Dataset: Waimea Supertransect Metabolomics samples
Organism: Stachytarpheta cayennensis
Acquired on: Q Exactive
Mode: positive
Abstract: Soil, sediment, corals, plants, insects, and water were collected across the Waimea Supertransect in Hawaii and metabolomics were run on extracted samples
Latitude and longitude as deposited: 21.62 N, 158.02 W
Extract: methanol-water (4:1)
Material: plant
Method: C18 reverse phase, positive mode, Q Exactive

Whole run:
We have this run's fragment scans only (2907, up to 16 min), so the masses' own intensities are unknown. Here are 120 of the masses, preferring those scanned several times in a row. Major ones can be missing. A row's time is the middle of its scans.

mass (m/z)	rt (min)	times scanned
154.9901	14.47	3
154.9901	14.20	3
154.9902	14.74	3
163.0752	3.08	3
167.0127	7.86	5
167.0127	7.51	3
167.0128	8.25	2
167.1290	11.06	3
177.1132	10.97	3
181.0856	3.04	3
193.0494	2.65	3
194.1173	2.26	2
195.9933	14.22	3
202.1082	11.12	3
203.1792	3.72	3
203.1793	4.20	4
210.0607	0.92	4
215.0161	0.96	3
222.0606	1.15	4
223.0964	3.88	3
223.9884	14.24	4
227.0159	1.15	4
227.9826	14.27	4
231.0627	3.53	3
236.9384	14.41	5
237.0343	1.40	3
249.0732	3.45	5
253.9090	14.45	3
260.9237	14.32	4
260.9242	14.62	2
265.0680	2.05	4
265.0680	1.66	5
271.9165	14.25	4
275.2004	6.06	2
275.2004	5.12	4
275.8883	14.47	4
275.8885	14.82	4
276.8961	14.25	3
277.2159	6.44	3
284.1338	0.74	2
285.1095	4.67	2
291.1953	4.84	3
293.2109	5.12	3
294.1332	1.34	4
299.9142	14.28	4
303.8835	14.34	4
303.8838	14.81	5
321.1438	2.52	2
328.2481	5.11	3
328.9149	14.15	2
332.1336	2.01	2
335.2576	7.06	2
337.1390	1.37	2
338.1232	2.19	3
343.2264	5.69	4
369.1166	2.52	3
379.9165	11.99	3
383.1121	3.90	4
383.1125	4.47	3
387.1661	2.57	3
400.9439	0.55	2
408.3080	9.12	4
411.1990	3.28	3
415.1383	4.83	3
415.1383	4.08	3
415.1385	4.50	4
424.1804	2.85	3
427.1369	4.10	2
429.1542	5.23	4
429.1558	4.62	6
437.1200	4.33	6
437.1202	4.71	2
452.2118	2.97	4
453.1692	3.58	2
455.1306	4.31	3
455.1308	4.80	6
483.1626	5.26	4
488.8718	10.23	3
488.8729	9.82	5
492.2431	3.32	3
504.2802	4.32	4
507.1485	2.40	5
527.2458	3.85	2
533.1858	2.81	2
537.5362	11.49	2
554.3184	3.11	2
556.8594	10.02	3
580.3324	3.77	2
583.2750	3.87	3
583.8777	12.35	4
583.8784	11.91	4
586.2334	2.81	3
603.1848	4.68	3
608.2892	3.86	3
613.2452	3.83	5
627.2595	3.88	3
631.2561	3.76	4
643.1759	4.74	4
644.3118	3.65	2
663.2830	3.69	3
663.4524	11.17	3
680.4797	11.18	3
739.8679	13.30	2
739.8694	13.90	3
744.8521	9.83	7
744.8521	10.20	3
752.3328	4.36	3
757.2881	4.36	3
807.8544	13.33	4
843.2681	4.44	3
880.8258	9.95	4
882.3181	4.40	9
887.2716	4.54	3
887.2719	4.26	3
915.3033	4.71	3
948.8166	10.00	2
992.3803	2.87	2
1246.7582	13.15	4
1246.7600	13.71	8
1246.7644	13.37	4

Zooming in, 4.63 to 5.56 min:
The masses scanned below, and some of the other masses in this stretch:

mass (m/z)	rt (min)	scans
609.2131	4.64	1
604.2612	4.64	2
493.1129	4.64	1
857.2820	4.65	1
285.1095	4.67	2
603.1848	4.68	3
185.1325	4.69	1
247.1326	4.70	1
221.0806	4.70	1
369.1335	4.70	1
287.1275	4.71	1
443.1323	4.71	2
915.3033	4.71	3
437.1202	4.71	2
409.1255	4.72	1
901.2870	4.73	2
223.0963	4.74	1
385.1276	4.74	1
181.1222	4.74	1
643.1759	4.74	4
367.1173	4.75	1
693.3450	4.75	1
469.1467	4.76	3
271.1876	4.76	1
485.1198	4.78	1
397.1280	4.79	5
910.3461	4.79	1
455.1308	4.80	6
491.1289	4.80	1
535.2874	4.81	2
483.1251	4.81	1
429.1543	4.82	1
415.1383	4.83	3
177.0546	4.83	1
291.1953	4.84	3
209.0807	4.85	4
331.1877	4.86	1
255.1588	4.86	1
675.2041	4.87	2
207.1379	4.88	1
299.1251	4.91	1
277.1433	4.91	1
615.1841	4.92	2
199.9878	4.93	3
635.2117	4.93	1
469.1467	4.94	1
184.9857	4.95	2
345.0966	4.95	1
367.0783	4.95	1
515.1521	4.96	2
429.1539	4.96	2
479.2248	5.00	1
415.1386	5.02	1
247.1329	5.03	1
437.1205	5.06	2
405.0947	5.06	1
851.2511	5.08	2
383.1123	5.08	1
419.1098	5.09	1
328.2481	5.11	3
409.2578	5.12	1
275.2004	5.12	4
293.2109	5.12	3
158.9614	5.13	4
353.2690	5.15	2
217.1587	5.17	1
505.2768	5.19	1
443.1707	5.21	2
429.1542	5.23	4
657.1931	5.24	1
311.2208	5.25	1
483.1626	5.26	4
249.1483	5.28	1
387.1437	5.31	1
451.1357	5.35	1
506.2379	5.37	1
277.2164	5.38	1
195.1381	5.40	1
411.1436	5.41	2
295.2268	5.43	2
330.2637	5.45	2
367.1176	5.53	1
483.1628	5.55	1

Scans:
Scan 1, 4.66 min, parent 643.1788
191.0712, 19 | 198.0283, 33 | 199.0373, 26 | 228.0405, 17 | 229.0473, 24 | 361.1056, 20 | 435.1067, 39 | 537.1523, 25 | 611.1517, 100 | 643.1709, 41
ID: Ion C33H32NaO12+, likely [M+Na]+ of C33H32O12; structure open. This scan alone may not settle the call. (p = 0.76).
Assigned peaks: 191.0712 = C11H11O3+; 198.0283 = C10H7NaO3+•; 199.0373 = C10H8NaO3+; 228.0405 = C11H9NaO4+•; 229.0473 = C11H10NaO4+; 361.1056 = C20H18NaO5+; 537.1523 = C30H26NaO8+; 611.1517 = C32H28NaO11+

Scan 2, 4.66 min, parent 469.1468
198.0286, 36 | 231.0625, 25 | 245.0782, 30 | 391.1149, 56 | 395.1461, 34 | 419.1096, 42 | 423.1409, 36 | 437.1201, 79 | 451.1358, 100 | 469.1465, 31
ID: Formula candidates: C23H26NaO9+, score 0.84. Top candidate: [M+Na]+ of C23H26O9. Under C23H26NaO9+: fragments: 451.1358 C23H24NaO8+, 437.1201 C22H22NaO8+, 423.1409 C22H24NaO7+, 395.1461 C21H24NaO6+, 391.1149 C21H20NaO6+, 245.0782 C12H14NaO4+, 231.0625 C11H12NaO4+.

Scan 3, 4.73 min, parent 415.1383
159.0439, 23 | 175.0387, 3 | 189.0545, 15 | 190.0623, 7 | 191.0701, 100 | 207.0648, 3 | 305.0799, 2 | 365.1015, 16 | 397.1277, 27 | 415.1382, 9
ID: Composition C22H23O8+; not identified further. (p = 1.00).
Assigned peaks: 159.0439 = C10H7O2+; 189.0545 = C11H9O3+; 191.0701 = C11H11O3+; 365.1015 = C21H17O6+; 397.1277 = C22H21O7+; 415.1382 = precursor

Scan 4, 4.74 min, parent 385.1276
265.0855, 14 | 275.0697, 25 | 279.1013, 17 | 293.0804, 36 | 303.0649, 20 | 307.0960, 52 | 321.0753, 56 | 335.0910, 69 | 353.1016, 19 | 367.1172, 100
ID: Ion C21H21O7+, likely [M+H]+ of C21H20O7; structure open. (p = 0.71).
Assigned peaks: 265.0855 = C17H13O3+; 279.1013 = C18H15O3+; 293.0804 = C18H13O4+; 303.0649 = C19H11O4+; 307.0960 = C19H15O4+; 321.0753 = C19H13O5+; 335.0910 = C20H15O5+; 353.1016 = C20H17O6+; 367.1172 = C21H19O6+

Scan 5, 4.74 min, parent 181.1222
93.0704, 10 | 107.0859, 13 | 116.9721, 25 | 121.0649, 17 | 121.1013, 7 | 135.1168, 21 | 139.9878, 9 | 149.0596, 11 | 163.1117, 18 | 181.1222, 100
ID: [M+H]+ of C11H16O2, probably Dihydroactinidiolide, CC1(C)CCCC2(C)OC(=O)C=C12. (p = 0.88).
Assigned peaks: 93.0704 = C7H9+; 107.0859 = C8H11+; 121.0649 = C8H9O+; 121.1013 = C9H13+; 135.1168 = C10H15+; 163.1117 = C11H15O+; 181.1222 = precursor
Possible structures for C11H16O2 [M+H]+ (probability): Dihydroactinidiolide, CC1(C)CCCC2(C)OC(=O)C=C12: 0.88; something else: 0.12

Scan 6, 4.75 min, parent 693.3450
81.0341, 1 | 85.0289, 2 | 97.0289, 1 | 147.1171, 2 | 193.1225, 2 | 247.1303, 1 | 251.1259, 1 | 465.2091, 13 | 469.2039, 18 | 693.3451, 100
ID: Ion formula probably C34H54NaO13+. (p = 0.63).
Assigned peaks: 81.0341 = C5H5O+; 85.0289 = C4H5O2+; 97.0289 = C5H5O2+; 147.1171 = C11H15+; 193.1225 = C12H17O2+; 247.1303 = C13H20NaO3+; 251.1259 = C12H20NaO4+; 465.2091 = C22H34NaO9+; 469.2039 = C21H34NaO10+; 693.3451 = precursor

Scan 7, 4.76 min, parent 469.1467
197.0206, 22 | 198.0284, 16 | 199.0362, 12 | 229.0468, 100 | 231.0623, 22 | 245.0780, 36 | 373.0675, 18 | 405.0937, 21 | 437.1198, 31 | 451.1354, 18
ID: Not annotated.

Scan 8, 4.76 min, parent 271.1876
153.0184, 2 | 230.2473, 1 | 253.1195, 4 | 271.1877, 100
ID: Composition C13H28NaO4+; not identified further. Another ion of the same compound would help confirm this.

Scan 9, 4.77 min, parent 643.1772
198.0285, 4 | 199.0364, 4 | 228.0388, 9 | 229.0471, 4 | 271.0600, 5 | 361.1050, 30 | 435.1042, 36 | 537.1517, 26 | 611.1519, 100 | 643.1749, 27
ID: Ion C33H32NaO12+, likely [M+Na]+ of C33H32O12; structure open. This scan alone may not settle the call. (p = 0.74).
Assigned peaks: 271.0600 = C15H11O5+; 361.1050 = C20H18NaO5+; 435.1042 = C22H20NaO8+; 537.1517 = C30H26NaO8+; 611.1519 = C32H28NaO11+; 643.1749 = precursor

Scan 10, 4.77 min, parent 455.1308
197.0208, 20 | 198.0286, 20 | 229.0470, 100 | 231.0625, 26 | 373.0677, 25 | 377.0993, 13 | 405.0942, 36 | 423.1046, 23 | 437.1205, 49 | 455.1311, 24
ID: Ion formula probably C22H24NaO9+. (p = 0.66).
Assigned peaks: 197.0208 = C10H6NaO3+; 198.0286 = C10H7NaO3+•; 229.0470 = C11H10NaO4+; 231.0625 = C11H12NaO4+; 377.0993 = C20H18NaO6+; 423.1046 = C21H20NaO8+; 437.1205 = C22H22NaO8+; 455.1311 = precursor

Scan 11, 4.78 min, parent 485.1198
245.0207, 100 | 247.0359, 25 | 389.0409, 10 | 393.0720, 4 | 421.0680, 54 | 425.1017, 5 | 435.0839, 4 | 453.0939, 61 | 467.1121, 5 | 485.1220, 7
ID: Precursor loses CH4O to 453.0939.

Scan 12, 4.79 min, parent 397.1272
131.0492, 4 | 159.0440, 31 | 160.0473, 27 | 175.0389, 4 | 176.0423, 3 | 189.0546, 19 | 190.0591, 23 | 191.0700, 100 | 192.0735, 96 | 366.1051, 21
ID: Ion formula probably C22H21O7+. Much of the strong signal is not assigned to this ion.

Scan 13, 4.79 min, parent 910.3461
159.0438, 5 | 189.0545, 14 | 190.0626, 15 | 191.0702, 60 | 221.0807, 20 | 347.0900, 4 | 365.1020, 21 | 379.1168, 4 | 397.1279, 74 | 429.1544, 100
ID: Ion formula probably C46H56NO18+. Another ion of the same compound would help confirm this. (p = 0.77).
Assigned peaks: 159.0438 = C10H7O2+; 189.0545 = C11H9O3+; 190.0626 = C11H10O3+•; 191.0702 = C11H11O3+; 221.0807 = C12H13O4+; 365.1020 = C21H17O6+; 397.1279 = C22H21O7+; 429.1544 = C23H25O8+

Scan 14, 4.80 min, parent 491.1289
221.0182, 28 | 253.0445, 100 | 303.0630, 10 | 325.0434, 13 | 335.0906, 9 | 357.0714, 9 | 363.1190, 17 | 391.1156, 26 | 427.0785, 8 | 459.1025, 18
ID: Not annotated.

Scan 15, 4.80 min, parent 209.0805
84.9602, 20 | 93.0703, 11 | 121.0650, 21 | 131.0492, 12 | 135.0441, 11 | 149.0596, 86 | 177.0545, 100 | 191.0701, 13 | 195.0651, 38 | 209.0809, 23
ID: Composition C11H13O4+; not identified further. (p = 1.00).
Assigned peaks: 93.0703 = C7H9+; 121.0650 = C8H9O+; 131.0492 = C9H7O+; 135.0441 = C8H7O2+; 149.0596 = C9H9O2+; 177.0545 = C10H9O3+; 191.0701 = C11H11O3+; 195.0651 = C10H11O4+; 209.0809 = precursor

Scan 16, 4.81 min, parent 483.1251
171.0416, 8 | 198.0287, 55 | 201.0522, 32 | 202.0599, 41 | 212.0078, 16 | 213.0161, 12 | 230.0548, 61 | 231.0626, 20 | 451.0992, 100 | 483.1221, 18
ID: Ion formula probably C23H24NaO10+. Another ion of the same compound would help confirm this. (p = 0.75).
Assigned peaks: 171.0416 = C9H8NaO2+; 198.0287 = C10H7NaO3+•; 201.0522 = C10H10NaO3+; 202.0599 = C10H11NaO3+•; 213.0161 = C10H6NaO4+; 230.0548 = C11H11NaO4+•; 231.0626 = C11H12NaO4+; 451.0992 = C22H20NaO9+; 483.1221 = precursor

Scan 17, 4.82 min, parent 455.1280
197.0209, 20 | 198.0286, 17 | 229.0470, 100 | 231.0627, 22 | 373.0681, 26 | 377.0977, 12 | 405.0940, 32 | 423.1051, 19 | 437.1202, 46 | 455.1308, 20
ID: Formula candidates: C19H22F2N4O5P+, score 0.09.

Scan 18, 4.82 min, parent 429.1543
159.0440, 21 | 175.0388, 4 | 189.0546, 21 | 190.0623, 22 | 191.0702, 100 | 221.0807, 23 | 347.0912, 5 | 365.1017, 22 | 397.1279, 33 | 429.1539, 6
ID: Composition C23H25O8+; not identified further. (p = 0.93).
Assigned peaks: 159.0440 = C10H7O2+; 175.0388 = C10H7O3+; 189.0546 = C11H9O3+; 190.0623 = C11H10O3+•; 191.0702 = C11H11O3+; 221.0807 = C12H13O4+; 347.0912 = C21H15O5+; 365.1017 = C21H17O6+; 397.1279 = C22H21O7+; 429.1539 = precursor

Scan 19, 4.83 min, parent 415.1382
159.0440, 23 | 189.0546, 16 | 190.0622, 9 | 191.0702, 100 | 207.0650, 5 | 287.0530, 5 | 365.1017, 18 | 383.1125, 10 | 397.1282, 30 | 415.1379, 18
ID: Composition C22H23O8+; not identified further. (p = 1.00).
Assigned peaks: 159.0440 = C10H7O2+; 189.0546 = C11H9O3+; 191.0702 = C11H11O3+; 207.0650 = C11H11O4+; 365.1017 = C21H17O6+; 383.1125 = C21H19O7+; 397.1282 = C22H21O7+; 415.1379 = precursor

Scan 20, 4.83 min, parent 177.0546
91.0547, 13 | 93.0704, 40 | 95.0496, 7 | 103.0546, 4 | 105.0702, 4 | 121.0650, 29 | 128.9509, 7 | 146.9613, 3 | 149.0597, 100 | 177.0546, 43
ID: Composition C10H9O3+; not identified further. (p = 1.00). Likely class: Benzofurans.
Assigned peaks: 91.0547 = C7H7+; 93.0704 = C7H9+; 95.0496 = C6H7O+; 105.0702 = C8H9+; 121.0650 = C8H9O+; 149.0597 = C9H9O2+; 177.0546 = precursor

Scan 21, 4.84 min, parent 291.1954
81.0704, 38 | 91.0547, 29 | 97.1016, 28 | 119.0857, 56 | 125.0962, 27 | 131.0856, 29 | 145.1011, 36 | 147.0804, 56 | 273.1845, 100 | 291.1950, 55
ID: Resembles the [M+H-2H2O]+ spectrum of FA 18:2;O3 (m/z 293.2111); the precursor differs by -H2. That gives C18H27O3+. The scaffold is a hypothesis.
Assigned peaks: 81.0704 = C6H9+; 91.0547 = C7H7+; 97.1016 = C7H13+; 119.0857 = C9H11+; 125.0962 = C8H13O+; 131.0856 = C10H11+; 145.1011 = C11H13+; 147.0804 = C10H11O+; 273.1845 = C18H25O2+; 291.1950 = precursor

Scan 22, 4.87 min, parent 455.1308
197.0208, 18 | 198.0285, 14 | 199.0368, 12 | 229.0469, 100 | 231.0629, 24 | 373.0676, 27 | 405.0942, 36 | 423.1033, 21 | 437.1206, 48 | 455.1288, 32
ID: Ion formula probably C22H24NaO9+. (p = 0.66).
Assigned peaks: 197.0208 = C10H6NaO3+; 198.0285 = C10H7NaO3+•; 199.0368 = C10H8NaO3+; 229.0469 = C11H10NaO4+; 231.0629 = C11H12NaO4+; 437.1206 = C22H22NaO8+; 455.1288 = precursor

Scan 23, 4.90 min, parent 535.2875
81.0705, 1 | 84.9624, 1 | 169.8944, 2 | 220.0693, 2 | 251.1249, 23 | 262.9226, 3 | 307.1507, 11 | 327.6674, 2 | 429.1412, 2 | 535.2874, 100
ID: Ion C27H44NaO9+, likely [M+Na]+ of C27H44O9; structure open. (p = 0.88).
Assigned peaks: 81.0705 = C6H9+; 251.1249 = C12H20NaO4+; 535.2874 = precursor

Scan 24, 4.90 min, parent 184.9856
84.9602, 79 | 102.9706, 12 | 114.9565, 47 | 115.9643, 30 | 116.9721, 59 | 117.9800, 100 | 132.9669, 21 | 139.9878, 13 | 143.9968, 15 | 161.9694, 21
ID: Reads as inorganic or metal-containing ion. (p = 0.80)

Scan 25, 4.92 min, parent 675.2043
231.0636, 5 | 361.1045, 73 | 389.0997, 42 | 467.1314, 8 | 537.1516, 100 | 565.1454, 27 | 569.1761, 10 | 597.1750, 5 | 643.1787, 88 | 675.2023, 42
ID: Ion formula probably C34H36NaO13+. This scan alone may not settle the call. (p = 0.76).
Assigned peaks: 231.0636 = C11H12NaO4+; 361.1045 = C20H18NaO5+; 389.0997 = C21H18NaO6+; 467.1314 = C23H24NaO9+; 537.1516 = C30H26NaO8+; 643.1787 = C33H32NaO12+; 675.2023 = precursor

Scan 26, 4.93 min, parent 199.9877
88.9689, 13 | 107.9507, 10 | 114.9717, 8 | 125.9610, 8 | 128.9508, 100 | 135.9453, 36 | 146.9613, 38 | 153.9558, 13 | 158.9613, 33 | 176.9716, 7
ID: Reads as inorganic or metal-containing ion. (p = 0.80)

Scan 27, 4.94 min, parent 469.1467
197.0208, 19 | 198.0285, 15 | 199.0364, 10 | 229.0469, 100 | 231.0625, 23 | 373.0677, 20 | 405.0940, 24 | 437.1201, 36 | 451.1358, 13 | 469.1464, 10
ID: Formula candidates: C23H26NaO9+, score 0.79. Top candidate: [M+Na]+ of C23H26O9. Under C23H26NaO9+: assigned ions: 451.1358 C23H24NaO8+, 437.1201 C22H22NaO8+, 231.0625 C11H12NaO4+, 229.0469 C11H10NaO4+, 199.0364 C10H8NaO3+, 197.0208 C10H6NaO3+.

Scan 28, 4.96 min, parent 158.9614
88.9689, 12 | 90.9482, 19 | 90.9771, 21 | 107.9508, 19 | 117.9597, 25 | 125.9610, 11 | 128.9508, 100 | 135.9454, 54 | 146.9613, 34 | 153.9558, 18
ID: Reads as salt cluster ion. (p = 0.80)

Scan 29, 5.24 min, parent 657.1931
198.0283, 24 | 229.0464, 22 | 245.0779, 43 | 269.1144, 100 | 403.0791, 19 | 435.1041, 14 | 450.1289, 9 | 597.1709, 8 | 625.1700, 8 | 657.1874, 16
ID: Ion formula probably C34H34NaO12+. Another ion of the same compound would help confirm this. (p = 0.71).
Assigned peaks: 198.0283 = C10H7NaO3+•; 269.1144 = C15H18NaO3+; 403.0791 = C21H16NaO7+; 625.1700 = C33H30NaO11+

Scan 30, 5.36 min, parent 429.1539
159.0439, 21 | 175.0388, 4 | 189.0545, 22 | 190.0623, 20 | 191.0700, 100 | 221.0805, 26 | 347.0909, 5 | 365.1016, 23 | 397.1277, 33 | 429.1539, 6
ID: Ion C23H25O8+, likely [M+H]+ of C23H24O8; structure open. (p = 0.88).
Assigned peaks: 159.0439 = C10H7O2+; 175.0388 = C10H7O3+; 189.0545 = C11H9O3+; 190.0623 = C11H10O3+•; 191.0700 = C11H11O3+; 221.0805 = C12H13O4+; 347.0909 = C21H15O5+; 365.1016 = C21H17O6+; 397.1277 = C22H21O7+; 429.1539 = precursor
Possible structures for C23H24O8 [M+H]+ (probability): COC(=O)C=Cc1ccc(OCOc2ccc(C=CC(=O)OC)cc2OC)c(OC)c1: 0.18; COC(=O)C=Cc1cc(OC)c2c(c1)C(C(=O)OC)C(c1ccc(OC)c(OC)c1)O2: 0.07; something else: 0.75

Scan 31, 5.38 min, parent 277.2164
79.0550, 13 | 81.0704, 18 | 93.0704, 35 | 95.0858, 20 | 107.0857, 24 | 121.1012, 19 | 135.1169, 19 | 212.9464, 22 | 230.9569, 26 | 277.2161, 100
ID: Composition C18H29O2+; not identified further. (p = 1.00).
Assigned peaks: 79.0550 = C6H7+; 81.0704 = C6H9+; 93.0704 = C7H9+; 95.0858 = C7H11+; 107.0857 = C8H11+; 121.1012 = C9H13+; 135.1169 = C10H15+; 277.2161 = precursor

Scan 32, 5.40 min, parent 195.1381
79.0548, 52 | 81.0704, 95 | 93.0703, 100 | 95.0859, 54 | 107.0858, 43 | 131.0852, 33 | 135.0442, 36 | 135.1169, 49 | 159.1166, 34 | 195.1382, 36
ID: Composition C12H19O2+; not identified further. (p = 1.00).
Assigned peaks: 79.0548 = C6H7+; 81.0704 = C6H9+; 93.0703 = C7H9+; 95.0859 = C7H11+; 107.0858 = C8H11+; 131.0852 = C10H11+; 135.1169 = C10H15+; 159.1166 = C12H15+; 195.1382 = precursor

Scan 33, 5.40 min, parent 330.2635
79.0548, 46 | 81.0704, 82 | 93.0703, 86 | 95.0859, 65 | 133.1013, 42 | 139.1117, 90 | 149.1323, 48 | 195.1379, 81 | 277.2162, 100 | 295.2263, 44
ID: Composition C18H36NO4+; not identified further. (p = 1.00).
Assigned peaks: 79.0548 = C6H7+; 81.0704 = C6H9+; 93.0703 = C7H9+; 95.0859 = C7H11+; 133.1013 = C10H13+; 139.1117 = C9H15O+; 149.1323 = C11H17+; 277.2162 = C18H29O2+; 295.2263 = C18H31O3+

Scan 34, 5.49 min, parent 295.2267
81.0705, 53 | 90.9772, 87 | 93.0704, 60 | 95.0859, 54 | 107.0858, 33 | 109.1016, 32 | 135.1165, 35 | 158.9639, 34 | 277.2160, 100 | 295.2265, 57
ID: Composition C18H31O3+; not identified further. (p = 1.00).
Assigned peaks: 81.0705 = C6H9+; 93.0704 = C7H9+; 95.0859 = C7H11+; 107.0858 = C8H11+; 109.1016 = C8H13+; 135.1165 = C10H15+; 277.2160 = C18H29O2+; 295.2265 = precursor

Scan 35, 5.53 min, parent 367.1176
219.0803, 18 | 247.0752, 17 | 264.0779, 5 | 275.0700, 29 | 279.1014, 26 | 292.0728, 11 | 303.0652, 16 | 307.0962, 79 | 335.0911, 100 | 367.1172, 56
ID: Composition C21H19O6+; not identified further. (p = 1.00).
Assigned peaks: 219.0803 = C16H11O+; 247.0752 = C17H11O2+; 275.0700 = C18H11O3+; 279.1014 = C18H15O3+; 292.0728 = C18H12O4+•; 303.0652 = C19H11O4+; 307.0962 = C19H15O4+; 335.0911 = C20H15O5+; 367.1172 = precursor

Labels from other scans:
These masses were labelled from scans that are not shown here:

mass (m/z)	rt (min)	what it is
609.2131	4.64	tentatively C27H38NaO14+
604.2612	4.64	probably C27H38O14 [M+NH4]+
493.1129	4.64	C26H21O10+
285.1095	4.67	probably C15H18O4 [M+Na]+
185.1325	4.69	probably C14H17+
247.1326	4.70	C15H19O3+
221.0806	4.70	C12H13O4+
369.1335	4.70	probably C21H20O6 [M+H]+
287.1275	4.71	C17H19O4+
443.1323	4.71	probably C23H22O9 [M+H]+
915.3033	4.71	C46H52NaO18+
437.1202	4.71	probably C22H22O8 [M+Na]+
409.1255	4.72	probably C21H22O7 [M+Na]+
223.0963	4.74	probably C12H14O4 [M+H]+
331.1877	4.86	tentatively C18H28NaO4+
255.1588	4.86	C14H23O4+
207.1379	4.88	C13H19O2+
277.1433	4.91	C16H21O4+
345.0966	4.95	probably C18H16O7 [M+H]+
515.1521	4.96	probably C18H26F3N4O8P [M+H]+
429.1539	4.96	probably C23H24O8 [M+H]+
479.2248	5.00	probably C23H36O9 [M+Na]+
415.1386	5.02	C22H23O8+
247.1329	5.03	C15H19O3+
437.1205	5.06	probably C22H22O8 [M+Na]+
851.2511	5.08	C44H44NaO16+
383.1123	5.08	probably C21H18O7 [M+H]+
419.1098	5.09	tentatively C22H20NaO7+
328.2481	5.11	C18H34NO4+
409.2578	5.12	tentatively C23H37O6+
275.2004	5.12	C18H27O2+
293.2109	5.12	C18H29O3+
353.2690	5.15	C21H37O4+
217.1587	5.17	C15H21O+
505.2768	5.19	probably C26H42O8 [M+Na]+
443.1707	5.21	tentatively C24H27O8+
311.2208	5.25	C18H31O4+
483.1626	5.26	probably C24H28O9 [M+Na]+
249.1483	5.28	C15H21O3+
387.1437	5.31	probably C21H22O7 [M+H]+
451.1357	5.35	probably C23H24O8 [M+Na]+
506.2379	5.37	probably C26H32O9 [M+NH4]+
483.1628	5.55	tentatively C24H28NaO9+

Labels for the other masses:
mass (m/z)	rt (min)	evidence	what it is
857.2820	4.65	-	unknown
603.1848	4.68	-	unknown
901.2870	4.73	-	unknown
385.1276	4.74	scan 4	probably C21H20O7 [M+H]+
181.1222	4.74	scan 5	likely Dihydroactinidiolide, C11H16O2 [M+H]+
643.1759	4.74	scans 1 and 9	probably C33H32O12 [M+Na]+
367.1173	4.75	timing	probably [M+H-H2O]+ of the molecule that gives 385.1276 (C21H20O7)
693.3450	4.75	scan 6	tentatively C34H54NaO13+
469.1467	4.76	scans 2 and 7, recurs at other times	unknown (perhaps background, or a peak's tail)
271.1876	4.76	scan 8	probably C13H28NaO4+
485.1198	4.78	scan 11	unknown
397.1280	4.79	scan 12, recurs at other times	tentatively C22H21O7+ (the spectrum may be mixed) (perhaps background, or a peak's tail)
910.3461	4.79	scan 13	tentatively C46H56NO18+
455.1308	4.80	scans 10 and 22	tentatively C22H24NaO9+
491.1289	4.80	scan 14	unknown
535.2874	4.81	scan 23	probably C27H44O9 [M+Na]+
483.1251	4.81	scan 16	tentatively C23H24NaO10+
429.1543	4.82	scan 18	C23H25O8+
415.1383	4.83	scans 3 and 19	C22H23O8+
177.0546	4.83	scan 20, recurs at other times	C10H9O3+ (perhaps background, or a peak's tail)
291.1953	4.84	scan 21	C18H27O3+
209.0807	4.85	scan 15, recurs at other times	C11H13O4+ (perhaps background, or a peak's tail)
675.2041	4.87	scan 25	tentatively C34H36NaO13+
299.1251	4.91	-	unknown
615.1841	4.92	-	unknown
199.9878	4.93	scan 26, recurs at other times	probably an inorganic or metal-containing ion (perhaps background, or a peak's tail)
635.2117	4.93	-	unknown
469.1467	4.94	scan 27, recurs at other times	unknown (perhaps background, or a peak's tail)
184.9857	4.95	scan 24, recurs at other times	probably an inorganic or metal-containing ion (perhaps background, or a peak's tail)
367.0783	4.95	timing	probably [M+Na]+ of the molecule that gives 345.0966 (C18H16O7)
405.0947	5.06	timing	probably [M+Na]+ of the molecule that gives 383.1123 (C21H18O7)
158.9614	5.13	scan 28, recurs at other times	probably a salt cluster ion (perhaps background, or a peak's tail)
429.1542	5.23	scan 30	probably C23H24O8 [M+H]+
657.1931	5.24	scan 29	tentatively C34H34NaO12+
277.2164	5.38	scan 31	C18H29O2+
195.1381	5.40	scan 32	C12H19O2+
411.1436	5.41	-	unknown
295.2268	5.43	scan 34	C18H31O3+
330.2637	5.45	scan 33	C18H36NO4+
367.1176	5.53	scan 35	C21H19O6+

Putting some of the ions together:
- At 4.74 min, 2 masses probably come from one molecule, C21H20O7: 385.1276 [M+H]+ and 367.1173 [M+H-H2O]+.
- At 4.95 min, 2 masses probably come from one molecule, C18H16O7: 345.0966 [M+H]+ and 367.0783 [M+Na]+.
- At 5.08 min, 2 masses probably come from one molecule, C21H18O7: 383.1123 [M+H]+ and 405.0947 [M+Na]+.